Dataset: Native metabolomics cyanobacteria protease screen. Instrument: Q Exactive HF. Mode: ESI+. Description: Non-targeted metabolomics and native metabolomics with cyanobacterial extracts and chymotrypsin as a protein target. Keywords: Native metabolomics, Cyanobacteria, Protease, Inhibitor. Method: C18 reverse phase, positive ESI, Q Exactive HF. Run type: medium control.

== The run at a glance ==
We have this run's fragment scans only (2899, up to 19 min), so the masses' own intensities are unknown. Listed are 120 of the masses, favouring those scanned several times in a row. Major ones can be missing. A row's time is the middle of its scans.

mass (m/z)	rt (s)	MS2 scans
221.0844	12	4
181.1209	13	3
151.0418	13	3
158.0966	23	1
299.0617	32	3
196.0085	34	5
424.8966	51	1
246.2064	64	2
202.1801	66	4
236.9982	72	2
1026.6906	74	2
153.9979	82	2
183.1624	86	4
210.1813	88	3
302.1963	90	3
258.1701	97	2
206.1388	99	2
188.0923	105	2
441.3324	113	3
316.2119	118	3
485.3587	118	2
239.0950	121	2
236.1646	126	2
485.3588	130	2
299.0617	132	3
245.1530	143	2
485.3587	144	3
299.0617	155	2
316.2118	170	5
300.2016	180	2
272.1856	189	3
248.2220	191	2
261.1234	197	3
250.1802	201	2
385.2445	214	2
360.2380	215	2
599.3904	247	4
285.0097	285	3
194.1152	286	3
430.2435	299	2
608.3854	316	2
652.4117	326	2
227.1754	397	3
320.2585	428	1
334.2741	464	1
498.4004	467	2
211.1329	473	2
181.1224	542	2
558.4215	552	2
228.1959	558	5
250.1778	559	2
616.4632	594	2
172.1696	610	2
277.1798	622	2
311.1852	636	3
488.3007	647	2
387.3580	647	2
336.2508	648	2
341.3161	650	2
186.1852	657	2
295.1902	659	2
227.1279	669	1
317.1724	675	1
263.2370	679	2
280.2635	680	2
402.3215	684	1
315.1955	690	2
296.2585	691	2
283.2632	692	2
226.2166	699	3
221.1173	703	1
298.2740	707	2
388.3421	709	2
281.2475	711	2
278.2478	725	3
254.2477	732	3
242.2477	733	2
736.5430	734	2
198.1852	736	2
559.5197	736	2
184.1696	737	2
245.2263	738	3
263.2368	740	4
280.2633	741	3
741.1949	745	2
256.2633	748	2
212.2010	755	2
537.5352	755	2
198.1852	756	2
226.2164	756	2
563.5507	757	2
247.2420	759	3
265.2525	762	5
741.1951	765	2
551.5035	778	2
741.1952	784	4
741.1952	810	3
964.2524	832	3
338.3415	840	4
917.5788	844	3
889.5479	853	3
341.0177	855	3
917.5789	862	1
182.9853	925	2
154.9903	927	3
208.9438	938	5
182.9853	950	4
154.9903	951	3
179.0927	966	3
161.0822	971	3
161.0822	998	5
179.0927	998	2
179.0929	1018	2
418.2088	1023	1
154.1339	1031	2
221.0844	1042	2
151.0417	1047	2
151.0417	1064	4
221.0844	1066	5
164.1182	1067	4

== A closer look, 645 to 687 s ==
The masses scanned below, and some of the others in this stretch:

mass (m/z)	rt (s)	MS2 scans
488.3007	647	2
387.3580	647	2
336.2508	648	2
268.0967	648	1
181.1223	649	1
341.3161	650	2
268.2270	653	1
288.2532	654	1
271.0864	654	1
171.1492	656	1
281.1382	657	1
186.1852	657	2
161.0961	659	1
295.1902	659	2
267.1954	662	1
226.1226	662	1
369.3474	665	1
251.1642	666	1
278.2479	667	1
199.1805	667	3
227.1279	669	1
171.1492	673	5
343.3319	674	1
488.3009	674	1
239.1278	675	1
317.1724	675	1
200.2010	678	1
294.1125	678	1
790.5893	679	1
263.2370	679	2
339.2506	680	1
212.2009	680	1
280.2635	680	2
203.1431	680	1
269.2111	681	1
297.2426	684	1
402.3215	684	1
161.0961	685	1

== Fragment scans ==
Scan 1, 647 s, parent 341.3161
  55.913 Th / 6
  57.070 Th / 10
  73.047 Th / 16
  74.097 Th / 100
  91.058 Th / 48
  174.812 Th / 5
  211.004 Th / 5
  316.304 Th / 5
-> Fragments with one fitting formula: 74.097 C4H12N+, 57.070 C4H9+.

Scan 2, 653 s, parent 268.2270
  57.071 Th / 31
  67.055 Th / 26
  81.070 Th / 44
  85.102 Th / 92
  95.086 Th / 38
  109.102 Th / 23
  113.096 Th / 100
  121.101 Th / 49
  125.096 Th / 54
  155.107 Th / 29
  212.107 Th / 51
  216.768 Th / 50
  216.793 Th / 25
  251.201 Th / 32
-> The ion is C16H30NO2+. Confidence 0.99.
Annotated peaks: 57.071 C4H9+; 67.055 C5H7+; 81.070 C6H9+; 85.102 C6H13+; 95.086 C7H11+; 109.102 C8H13+; 113.096 C7H13O+; 121.101 C9H13+; 125.096 C8H13O+; 155.107 C9H15O2+; 251.201 C16H27O2+ (NH3 lost)

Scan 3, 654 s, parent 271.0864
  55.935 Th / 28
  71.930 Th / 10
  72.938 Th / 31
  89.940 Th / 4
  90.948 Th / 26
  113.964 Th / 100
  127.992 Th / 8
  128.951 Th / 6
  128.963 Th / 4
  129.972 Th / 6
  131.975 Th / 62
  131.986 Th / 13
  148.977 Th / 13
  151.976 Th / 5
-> Probably not a sample metabolite as such: iron adduct ion, FeC11H21NO3+. Confidence 0.87.

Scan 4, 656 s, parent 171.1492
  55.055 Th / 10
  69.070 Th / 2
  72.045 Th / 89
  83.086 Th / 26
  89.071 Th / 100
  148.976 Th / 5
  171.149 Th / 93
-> Likely formula C9H18N2O ([M+H]+, ion C9H19N2O+). Confidence 0.91.
Chance of each structure for C9H18N2O [M+H]+: 3-Cyclohexyl-1,1-dimethylurea, CN(C)C(=O)NC1CCCCC1, p=0.28; something else, p=0.72
Annotated peaks: 55.055 C4H7+; 72.045 C3H6NO+ (C6H13N lost); 83.086 C6H11+ (C3H8N2O lost); 89.071 C3H9N2O+ (C6H10 lost); 171.149 C9H19N2O+ precursor

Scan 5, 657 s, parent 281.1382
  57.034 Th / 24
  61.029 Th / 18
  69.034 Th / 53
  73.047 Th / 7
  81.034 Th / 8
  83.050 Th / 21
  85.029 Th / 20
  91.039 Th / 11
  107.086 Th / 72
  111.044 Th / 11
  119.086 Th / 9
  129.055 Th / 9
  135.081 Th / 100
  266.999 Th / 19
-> The ion is C15H21O5+. Confidence 1.00.
Chance of each structure for C15H22O6 [M+H-H2O]+: Cc1ccc(C2OC(CO)C(O)C(C(O)CO)O2)cc1C, p=0.27; Cc1ccc(C2OCC(O)C(C(O)C(O)CO)O2)cc1C, p=0.09; Cc1ccc(C2OCC(O)C(C(O)C(O)CO)O2)c(C)c1, p=0.07; something else, p=0.57
Annotated peaks: 57.034 C3H5O+; 61.029 C2H5O2+; 69.034 C4H5O+; 81.034 C5H5O+; 83.050 C5H7O+; 85.029 C4H5O2+; 91.039 C3H7O3+; 107.086 C8H11+; 111.044 C6H7O2+; 119.086 C9H11+; 129.055 C6H9O3+; 135.081 C9H11O+

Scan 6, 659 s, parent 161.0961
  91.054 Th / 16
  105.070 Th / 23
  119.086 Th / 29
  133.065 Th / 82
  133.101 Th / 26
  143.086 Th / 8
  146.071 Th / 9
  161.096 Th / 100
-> The ion is C11H13O+. Confidence 1.00.
Annotated peaks: 91.054 C7H7+ (C4H6O lost); 105.070 C8H9+ (C3H4O lost); 119.086 C9H11+ (C2H2O lost); 133.065 C9H9O+ (C2H4 lost); 133.101 C10H13+ (CO lost); 143.086 C11H11+ (H2O lost); 161.096 C11H13O+ precursor

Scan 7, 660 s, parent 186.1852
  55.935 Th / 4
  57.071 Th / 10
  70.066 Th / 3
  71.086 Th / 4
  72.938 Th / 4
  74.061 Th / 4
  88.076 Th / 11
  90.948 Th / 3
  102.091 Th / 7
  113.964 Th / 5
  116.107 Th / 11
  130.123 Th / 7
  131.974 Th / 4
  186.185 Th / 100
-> Likely formula C11H23NO ([M+H]+, ion C11H24NO+). Confidence 0.96.
Annotated peaks: 57.071 C4H9+; 70.066 C4H8N+; 71.086 C5H11+; 74.061 C3H8NO+; 88.076 C4H10NO+ (C7H14 lost); 102.091 C5H12NO+ (C6H12 lost); 116.107 C6H14NO+ (C5H10 lost); 130.123 C7H16NO+ (C4H8 lost); 186.185 C11H24NO+ precursor

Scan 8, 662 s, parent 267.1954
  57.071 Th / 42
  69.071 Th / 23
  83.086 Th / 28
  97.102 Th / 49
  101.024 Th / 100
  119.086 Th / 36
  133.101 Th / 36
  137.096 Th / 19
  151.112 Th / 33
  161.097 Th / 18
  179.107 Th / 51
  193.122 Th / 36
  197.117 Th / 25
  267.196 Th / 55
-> The ion is C16H27O3+. Confidence 1.00.
Annotated peaks: 57.071 C4H9+; 69.071 C5H9+; 83.086 C6H11+; 97.102 C7H13+; 101.024 C4H5O3+; 119.086 C9H11+; 133.101 C10H13+; 137.096 C9H13O+; 151.112 C10H15O+; 179.107 C11H15O2+ (C5H12O lost); 267.196 C16H27O3+ precursor

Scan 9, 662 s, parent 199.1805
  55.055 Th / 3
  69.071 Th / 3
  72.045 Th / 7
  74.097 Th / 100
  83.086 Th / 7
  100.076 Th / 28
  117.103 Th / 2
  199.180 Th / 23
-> Likely formula C11H22N2O ([M+H]+, ion C11H23N2O+). Confidence 0.96.
Chance of each structure for C11H22N2O [M+H]+: 3-cyclohexyl-1,1-diethylurea, CCN(CC)C(=O)NC1CCCCC1, p=0.20; something else, p=0.80
Annotated peaks: 72.045 C3H6NO+; 74.097 C4H12N+; 83.086 C6H11+; 100.076 C5H10NO+ (C6H13N lost); 199.180 C11H23N2O+ precursor

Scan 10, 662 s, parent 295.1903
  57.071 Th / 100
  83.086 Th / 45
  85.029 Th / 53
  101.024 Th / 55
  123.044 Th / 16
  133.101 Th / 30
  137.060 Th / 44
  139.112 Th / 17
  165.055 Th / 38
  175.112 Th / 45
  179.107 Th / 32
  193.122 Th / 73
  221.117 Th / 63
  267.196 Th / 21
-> The ion is C17H27O4+. Confidence 1.00.
Annotated peaks: 57.071 C4H9+; 83.086 C6H11+; 85.029 C4H5O2+; 101.024 C4H5O3+; 123.044 C7H7O2+; 133.101 C10H13+; 137.060 C8H9O2+; 139.112 C9H15O+; 165.055 C9H9O3+; 175.112 C12H15O+; 179.107 C11H15O2+; 193.122 C12H17O2+; 221.117 C13H17O3+ (C4H10O lost); 267.196 C16H27O3+ (CO lost)

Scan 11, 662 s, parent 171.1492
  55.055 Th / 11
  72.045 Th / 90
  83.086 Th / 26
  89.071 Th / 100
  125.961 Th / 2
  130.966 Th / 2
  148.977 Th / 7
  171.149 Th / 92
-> Likely formula C9H18N2O ([M+H]+, ion C9H19N2O+). Confidence 0.90.
Chance of each structure for C9H18N2O [M+H]+: 3-Cyclohexyl-1,1-dimethylurea, CN(C)C(=O)NC1CCCCC1, p=0.28; something else, p=0.72
Annotated peaks: 55.055 C4H7+; 72.045 C3H6NO+ (C6H13N lost); 83.086 C6H11+ (C3H8N2O lost); 89.071 C3H9N2O+ (C6H10 lost); 171.149 C9H19N2O+ precursor

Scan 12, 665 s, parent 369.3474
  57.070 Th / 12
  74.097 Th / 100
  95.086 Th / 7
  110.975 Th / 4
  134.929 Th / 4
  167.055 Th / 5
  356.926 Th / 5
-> Best ion formula, uncertain: C22H45N2O2+. Confidence 0.85.
Annotated peaks: 57.070 C4H9+; 74.097 C4H12N+; 95.086 C7H11+

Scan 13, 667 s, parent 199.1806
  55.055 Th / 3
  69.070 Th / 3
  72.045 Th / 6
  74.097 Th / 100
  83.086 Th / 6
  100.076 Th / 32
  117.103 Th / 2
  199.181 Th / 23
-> Likely formula C11H22N2O ([M+H]+, ion C11H23N2O+). Confidence 0.96. Class: Organic carbonic acids and derivatives.
Chance of each structure for C11H22N2O [M+H]+: 3-cyclohexyl-1,1-diethylurea, CCN(CC)C(=O)NC1CCCCC1, p=0.20; something else, p=0.80
Annotated peaks: 72.045 C3H6NO+; 74.097 C4H12N+; 83.086 C6H11+; 100.076 C5H10NO+ (C6H13N lost); 199.181 C11H23N2O+ precursor

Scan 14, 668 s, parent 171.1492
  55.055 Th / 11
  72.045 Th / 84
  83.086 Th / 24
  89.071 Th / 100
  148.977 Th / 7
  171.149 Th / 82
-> Likely formula C9H18N2O ([M+H]+, ion C9H19N2O+). Confidence 0.90.
Chance of each structure for C9H18N2O [M+H]+: 3-Cyclohexyl-1,1-dimethylurea, CN(C)C(=O)NC1CCCCC1, p=0.28; something else, p=0.72
Annotated peaks: 55.055 C4H7+; 72.045 C3H6NO+ (C6H13N lost); 83.086 C6H11+ (C3H8N2O lost); 89.071 C3H9N2O+ (C6H10 lost); 171.149 C9H19N2O+ precursor

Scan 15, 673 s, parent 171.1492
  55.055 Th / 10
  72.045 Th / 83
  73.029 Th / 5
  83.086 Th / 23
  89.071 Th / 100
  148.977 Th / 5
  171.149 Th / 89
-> Likely formula C9H18N2O ([M+H]+, ion C9H19N2O+). Confidence 0.90.
Chance of each structure for C9H18N2O [M+H]+: 3-Cyclohexyl-1,1-dimethylurea, CN(C)C(=O)NC1CCCCC1, p=0.28; something else, p=0.72
Annotated peaks: 55.055 C4H7+; 72.045 C3H6NO+ (C6H13N lost); 83.086 C6H11+ (C3H8N2O lost); 89.071 C3H9N2O+ (C6H10 lost); 171.149 C9H19N2O+ precursor

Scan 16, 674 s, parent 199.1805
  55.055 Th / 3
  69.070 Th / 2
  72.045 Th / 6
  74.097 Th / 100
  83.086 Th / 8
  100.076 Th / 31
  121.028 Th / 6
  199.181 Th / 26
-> Likely formula C11H22N2O ([M+H]+, ion C11H23N2O+). Confidence 0.96. Class: Organic carbonic acids and derivatives.
Chance of each structure for C11H22N2O [M+H]+: 3-cyclohexyl-1,1-diethylurea, CCN(CC)C(=O)NC1CCCCC1, p=0.20; something else, p=0.80
Annotated peaks: 72.045 C3H6NO+; 74.097 C4H12N+; 83.086 C6H11+; 100.076 C5H10NO+ (C6H13N lost); 199.181 C11H23N2O+ precursor

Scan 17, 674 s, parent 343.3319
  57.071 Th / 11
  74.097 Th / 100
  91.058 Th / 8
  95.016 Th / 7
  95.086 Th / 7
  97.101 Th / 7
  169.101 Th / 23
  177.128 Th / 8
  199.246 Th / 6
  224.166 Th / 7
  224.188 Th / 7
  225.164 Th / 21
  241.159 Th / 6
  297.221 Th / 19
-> Fragments with one fitting formula: 97.101 C7H13+, 95.086 C7H11+, 74.097 C4H12N+. Ranked ion formulas (unconfirmed): C20H43N2O2+, score 0.32.

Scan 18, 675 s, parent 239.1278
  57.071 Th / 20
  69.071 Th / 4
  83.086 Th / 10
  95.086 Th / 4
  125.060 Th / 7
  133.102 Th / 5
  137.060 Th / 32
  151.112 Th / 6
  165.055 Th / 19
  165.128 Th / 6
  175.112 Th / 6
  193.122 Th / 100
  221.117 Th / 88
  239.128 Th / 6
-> Likely formula C13H18O4 ([M+H]+, ion C13H19O4+). Confidence 0.97.
Annotated peaks: 57.071 C4H9+; 69.071 C5H9+; 83.086 C6H11+; 125.060 C7H9O2+; 133.102 C10H13+; 137.060 C8H9O2+; 151.112 C10H15O+ (C3H4O3 lost); 165.055 C9H9O3+ (C4H10O lost); 165.128 C11H17O+ (C2H2O3 lost); 175.112 C12H15O+ (CH2O2 + H2O lost); 193.122 C12H17O2+ (CH2O2 lost); 221.117 C13H17O3+ (H2O lost); 239.128 C13H19O4+ precursor

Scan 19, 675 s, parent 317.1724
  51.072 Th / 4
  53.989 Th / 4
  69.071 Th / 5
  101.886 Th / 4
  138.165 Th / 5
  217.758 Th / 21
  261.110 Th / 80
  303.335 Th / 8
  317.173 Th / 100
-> Best ion formula, uncertain: C17H26NaO4+. Confidence 0.73.
Annotated peaks: 69.071 C5H9+; 261.110 C13H18NaO4+ (C4H8 lost); 317.173 C17H26NaO4+ precursor

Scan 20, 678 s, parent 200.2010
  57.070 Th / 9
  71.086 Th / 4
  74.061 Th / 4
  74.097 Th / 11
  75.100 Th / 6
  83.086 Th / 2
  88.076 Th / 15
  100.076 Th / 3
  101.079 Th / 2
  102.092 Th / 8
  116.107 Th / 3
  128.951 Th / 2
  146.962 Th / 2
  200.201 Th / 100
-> Likely formula C12H25NO ([M+H]+, ion C12H26NO+). Confidence 0.96.
Chance of each structure for C12H25NO [M+H]+: Dodecanamide, CCCCCCCCCCCC(N)=O, p=0.38; N,N-Dimethyldecanamide, CCCCCCCCCC(=O)N(C)C, p=0.06; something else, p=0.56
Annotated peaks: 57.070 C4H9+; 71.086 C5H11+; 74.061 C3H8NO+; 74.097 C4H12N+; 83.086 C6H11+; 88.076 C4H10NO+; 100.076 C5H10NO+; 102.092 C5H12NO+ (C7H14 lost); 116.107 C6H14NO+ (C6H12 lost); 200.201 C12H26NO+ precursor

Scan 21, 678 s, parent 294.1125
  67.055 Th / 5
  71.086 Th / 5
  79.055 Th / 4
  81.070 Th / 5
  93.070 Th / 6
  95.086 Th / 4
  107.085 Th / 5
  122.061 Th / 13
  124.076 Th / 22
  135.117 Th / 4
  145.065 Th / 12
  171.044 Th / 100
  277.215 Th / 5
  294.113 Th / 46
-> Likely formula C18H15NO3 ([M+H]+, ion C18H16NO3+). Confidence 0.99. Class: Naphthalenes.
Chance of each structure for C18H15NO3 [M+H]+: 3-hydroxy-N-(4-methoxyphenyl)naphthalene-2-carboxamide, COc1ccc(NC(=O)c2cc3ccccc3cc2O)cc1, p=0.46; something else, p=0.54
Annotated peaks: 67.055 C5H7+; 79.055 C6H7+; 81.070 C6H9+; 93.070 C7H9+; 107.085 C8H11+; 122.061 C7H8NO+; 124.076 C7H10NO+; 145.065 C10H9O+; 171.044 C11H7O2+; 294.113 C18H16NO3+ precursor

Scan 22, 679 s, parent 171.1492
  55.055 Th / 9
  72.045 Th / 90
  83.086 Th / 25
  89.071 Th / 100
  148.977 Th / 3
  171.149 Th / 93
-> Likely formula C9H18N2O ([M+H]+, ion C9H19N2O+). Confidence 0.91.
Chance of each structure for C9H18N2O [M+H]+: 3-Cyclohexyl-1,1-dimethylurea, CN(C)C(=O)NC1CCCCC1, p=0.28; something else, p=0.72
Annotated peaks: 55.055 C4H7+; 72.045 C3H6NO+ (C6H13N lost); 83.086 C6H11+ (C3H8N2O lost); 89.071 C3H9N2O+ (C6H10 lost); 171.149 C9H19N2O+ precursor

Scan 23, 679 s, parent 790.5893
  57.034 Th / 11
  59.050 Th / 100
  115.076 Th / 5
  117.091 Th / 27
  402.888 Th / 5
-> [M+NH4]+ of C39H80O14, probably CC(O)COC(C)COC(C)COC(C)COC(C)COC(C)COC(C)COC(C)COC(C)COC(C)COC(C)COC(C)COC(C)CO. Confidence 0.76.
Chance of each structure for C39H80O14 [M+NH4]+: CC(O)COC(C)COC(C)COC(C)COC(C)COC(C)COC(C)COC(C)COC(C)COC(C)COC(C)COC(C)COC(C)CO, p=0.76; something else, p=0.24
Annotated peaks: 57.034 C3H5O+; 59.050 C3H7O+; 115.076 C6H11O2+; 117.091 C6H13O2+

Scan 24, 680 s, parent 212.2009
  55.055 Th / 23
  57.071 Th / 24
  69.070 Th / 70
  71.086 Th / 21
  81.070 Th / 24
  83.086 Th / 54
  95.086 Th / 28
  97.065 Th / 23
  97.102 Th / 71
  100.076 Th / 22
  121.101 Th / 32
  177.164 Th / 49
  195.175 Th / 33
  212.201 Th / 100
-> The ion is C13H26NO+. Confidence 1.00.
Annotated peaks: 55.055 C4H7+; 57.071 C4H9+; 69.070 C5H9+; 71.086 C5H11+; 81.070 C6H9+; 83.086 C6H11+; 95.086 C7H11+; 97.065 C6H9O+; 97.102 C7H13+; 100.076 C5H10NO+; 177.164 C13H21+ (H2O + NH3 lost); 195.175 C13H23O+ (NH3 lost); 212.201 C13H26NO+ precursor

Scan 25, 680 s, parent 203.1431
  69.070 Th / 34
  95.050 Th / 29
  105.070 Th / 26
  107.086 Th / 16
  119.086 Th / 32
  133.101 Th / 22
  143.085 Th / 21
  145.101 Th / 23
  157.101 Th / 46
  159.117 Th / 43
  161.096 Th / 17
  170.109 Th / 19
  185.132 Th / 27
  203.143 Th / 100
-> The ion is C14H19O+. Confidence 1.00.
Annotated peaks: 69.070 C5H9+; 95.050 C6H7O+; 105.070 C8H9+ (C6H10O lost); 107.086 C8H11+ (C6H8O lost); 119.086 C9H11+ (C5H8O lost); 133.101 C10H13+ (C4H6O lost); 143.085 C11H11+ (C3H8O lost); 145.101 C11H13+ (C3H6O lost); 157.101 C12H13+ (C2H6O lost); 159.117 C12H15+ (C2H4O lost); 161.096 C11H13O+ (C3H6 lost); 170.109 C13H14+•; 185.132 C14H17+ (H2O lost); 203.143 C14H19O+ precursor

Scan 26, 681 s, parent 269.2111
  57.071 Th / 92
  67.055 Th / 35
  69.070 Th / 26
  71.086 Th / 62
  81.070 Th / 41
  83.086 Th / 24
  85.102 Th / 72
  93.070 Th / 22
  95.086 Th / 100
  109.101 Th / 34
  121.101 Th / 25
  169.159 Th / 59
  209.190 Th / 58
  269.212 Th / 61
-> The ion is C16H29O3+. Confidence 1.00.
Annotated peaks: 57.071 C4H9+; 67.055 C5H7+; 69.070 C5H9+; 71.086 C5H11+; 81.070 C6H9+; 83.086 C6H11+; 85.102 C6H13+; 93.070 C7H9+; 95.086 C7H11+; 109.101 C8H13+; 121.101 C9H13+; 169.159 C11H21O+; 209.190 C14H25O+ (C2H4O2 lost); 269.212 C16H29O3+ precursor

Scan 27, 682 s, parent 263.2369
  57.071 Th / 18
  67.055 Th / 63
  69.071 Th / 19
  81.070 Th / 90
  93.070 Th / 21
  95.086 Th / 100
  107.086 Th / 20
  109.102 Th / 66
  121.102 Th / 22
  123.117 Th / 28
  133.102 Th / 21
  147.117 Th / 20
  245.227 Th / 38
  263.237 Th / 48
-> The ion is C18H31O+. Confidence 1.00. Class: Fatty Acyls.
Annotated peaks: 57.071 C4H9+; 67.055 C5H7+; 69.071 C5H9+; 81.070 C6H9+; 93.070 C7H9+; 95.086 C7H11+; 107.086 C8H11+; 109.102 C8H13+; 121.102 C9H13+; 123.117 C9H15+; 133.102 C10H13+; 147.117 C11H15+; 245.227 C18H29+ (H2O lost); 263.237 C18H31O+ precursor

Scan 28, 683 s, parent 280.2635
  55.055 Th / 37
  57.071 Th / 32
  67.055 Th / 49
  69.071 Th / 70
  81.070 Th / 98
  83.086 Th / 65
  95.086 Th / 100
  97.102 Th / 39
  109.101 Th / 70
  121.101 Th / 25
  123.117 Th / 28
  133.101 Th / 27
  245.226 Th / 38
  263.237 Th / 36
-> Tentatively the lipid FA 18:2 amide (C18H33NO, [M+H]+). Confidence 0.66.
Annotated peaks: 55.055 C4H7+; 57.071 C4H9+; 67.055 C5H7+; 69.071 C5H9+; 81.070 C6H9+; 83.086 C6H11+; 95.086 C7H11+; 97.102 C7H13+; 109.101 C8H13+; 121.101 C9H13+; 123.117 C9H15+; 133.101 C10H13+; 245.226 C18H29+ (H2O + NH3 lost); 263.237 C18H31O+ (NH3 lost)

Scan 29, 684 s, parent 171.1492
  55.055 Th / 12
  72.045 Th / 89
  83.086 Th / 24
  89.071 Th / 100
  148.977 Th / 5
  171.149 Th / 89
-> Likely formula C9H18N2O ([M+H]+, ion C9H19N2O+). Confidence 0.91.
Chance of each structure for C9H18N2O [M+H]+: 3-Cyclohexyl-1,1-dimethylurea, CN(C)C(=O)NC1CCCCC1, p=0.28; something else, p=0.72
Annotated peaks: 55.055 C4H7+; 72.045 C3H6NO+ (C6H13N lost); 83.086 C6H11+ (C3H8N2O lost); 89.071 C3H9N2O+ (C6H10 lost); 171.149 C9H19N2O+ precursor

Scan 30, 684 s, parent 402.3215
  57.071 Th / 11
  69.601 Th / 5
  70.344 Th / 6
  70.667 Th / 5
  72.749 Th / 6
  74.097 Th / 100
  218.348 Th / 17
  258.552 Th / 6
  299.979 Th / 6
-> Best ion formula, uncertain: C22H44NO5+. Confidence 0.82.
Annotated peaks: 57.071 C4H9+; 74.097 C4H12N+

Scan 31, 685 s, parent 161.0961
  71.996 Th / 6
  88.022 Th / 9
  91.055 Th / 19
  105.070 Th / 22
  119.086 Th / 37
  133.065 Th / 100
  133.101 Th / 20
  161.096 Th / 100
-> The ion is C11H13O+. Confidence 1.00.
Annotated peaks: 91.055 C7H7+ (C4H6O lost); 105.070 C8H9+ (C3H4O lost); 119.086 C9H11+ (C2H2O lost); 133.065 C9H9O+ (C2H4 lost); 133.101 C10H13+ (CO lost); 161.096 C11H13O+ precursor

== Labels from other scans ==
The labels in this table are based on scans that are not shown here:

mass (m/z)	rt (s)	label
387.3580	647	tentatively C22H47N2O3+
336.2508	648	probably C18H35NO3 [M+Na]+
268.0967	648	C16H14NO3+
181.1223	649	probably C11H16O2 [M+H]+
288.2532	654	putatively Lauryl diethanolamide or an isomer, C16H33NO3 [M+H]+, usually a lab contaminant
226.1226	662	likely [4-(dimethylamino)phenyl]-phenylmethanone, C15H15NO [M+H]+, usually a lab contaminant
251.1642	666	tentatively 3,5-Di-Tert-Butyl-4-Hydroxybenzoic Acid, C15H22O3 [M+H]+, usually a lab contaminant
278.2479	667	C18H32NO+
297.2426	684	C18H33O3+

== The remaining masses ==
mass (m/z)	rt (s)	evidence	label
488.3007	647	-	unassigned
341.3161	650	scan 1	unassigned
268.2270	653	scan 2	C16H30NO2+
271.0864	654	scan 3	probably an iron adduct ion
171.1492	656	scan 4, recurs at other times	probably C9H18N2O [M+H]+ (perhaps background, or a peak's tail)
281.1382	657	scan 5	C15H21O5+
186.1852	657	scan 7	probably C11H23NO [M+H]+
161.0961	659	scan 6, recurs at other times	C11H13O+ (perhaps background, or a peak's tail)
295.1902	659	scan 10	C17H27O4+
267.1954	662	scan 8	C16H27O3+
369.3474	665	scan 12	tentatively C22H45N2O2+
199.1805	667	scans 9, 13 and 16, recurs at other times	probably C11H22N2O [M+H]+ (perhaps background, or a peak's tail)
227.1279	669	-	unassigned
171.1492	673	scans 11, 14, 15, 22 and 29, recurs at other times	probably C9H18N2O [M+H]+ (perhaps background, or a peak's tail)
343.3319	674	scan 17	unassigned
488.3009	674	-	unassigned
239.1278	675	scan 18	probably C13H18O4 [M+H]+
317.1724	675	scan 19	tentatively C17H26NaO4+
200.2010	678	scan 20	probably C12H25NO [M+H]+
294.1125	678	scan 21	probably C18H15NO3 [M+H]+
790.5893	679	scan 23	likely CC(O)COC(C)COC(C)COC(C)COC(C)COC(C)COC(C)COC(C)COC(C)COC(C)COC(C)COC(C)COC(C)CO, C39H80O14 [M+NH4]+, usually a lab contaminant
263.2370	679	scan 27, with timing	probably [M+H-NH3]+ of the molecule that gives 280.2635 (tentatively FA 18:2 amide)
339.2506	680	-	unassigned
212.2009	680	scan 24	C13H26NO+
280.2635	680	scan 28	tentatively FA 18:2 amide, C18H33NO [M+H]+
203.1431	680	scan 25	C14H19O+
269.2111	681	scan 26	C16H29O3+
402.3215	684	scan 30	tentatively C22H44NO5+
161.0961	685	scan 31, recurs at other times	C11H13O+ (perhaps background, or a peak's tail)

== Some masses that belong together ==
- At 680 s, 2 masses probably come from one molecule, tentatively FA 18:2 amide (C18H33NO): 280.2635 [M+H]+ and 263.2370 [M+H-NH3]+.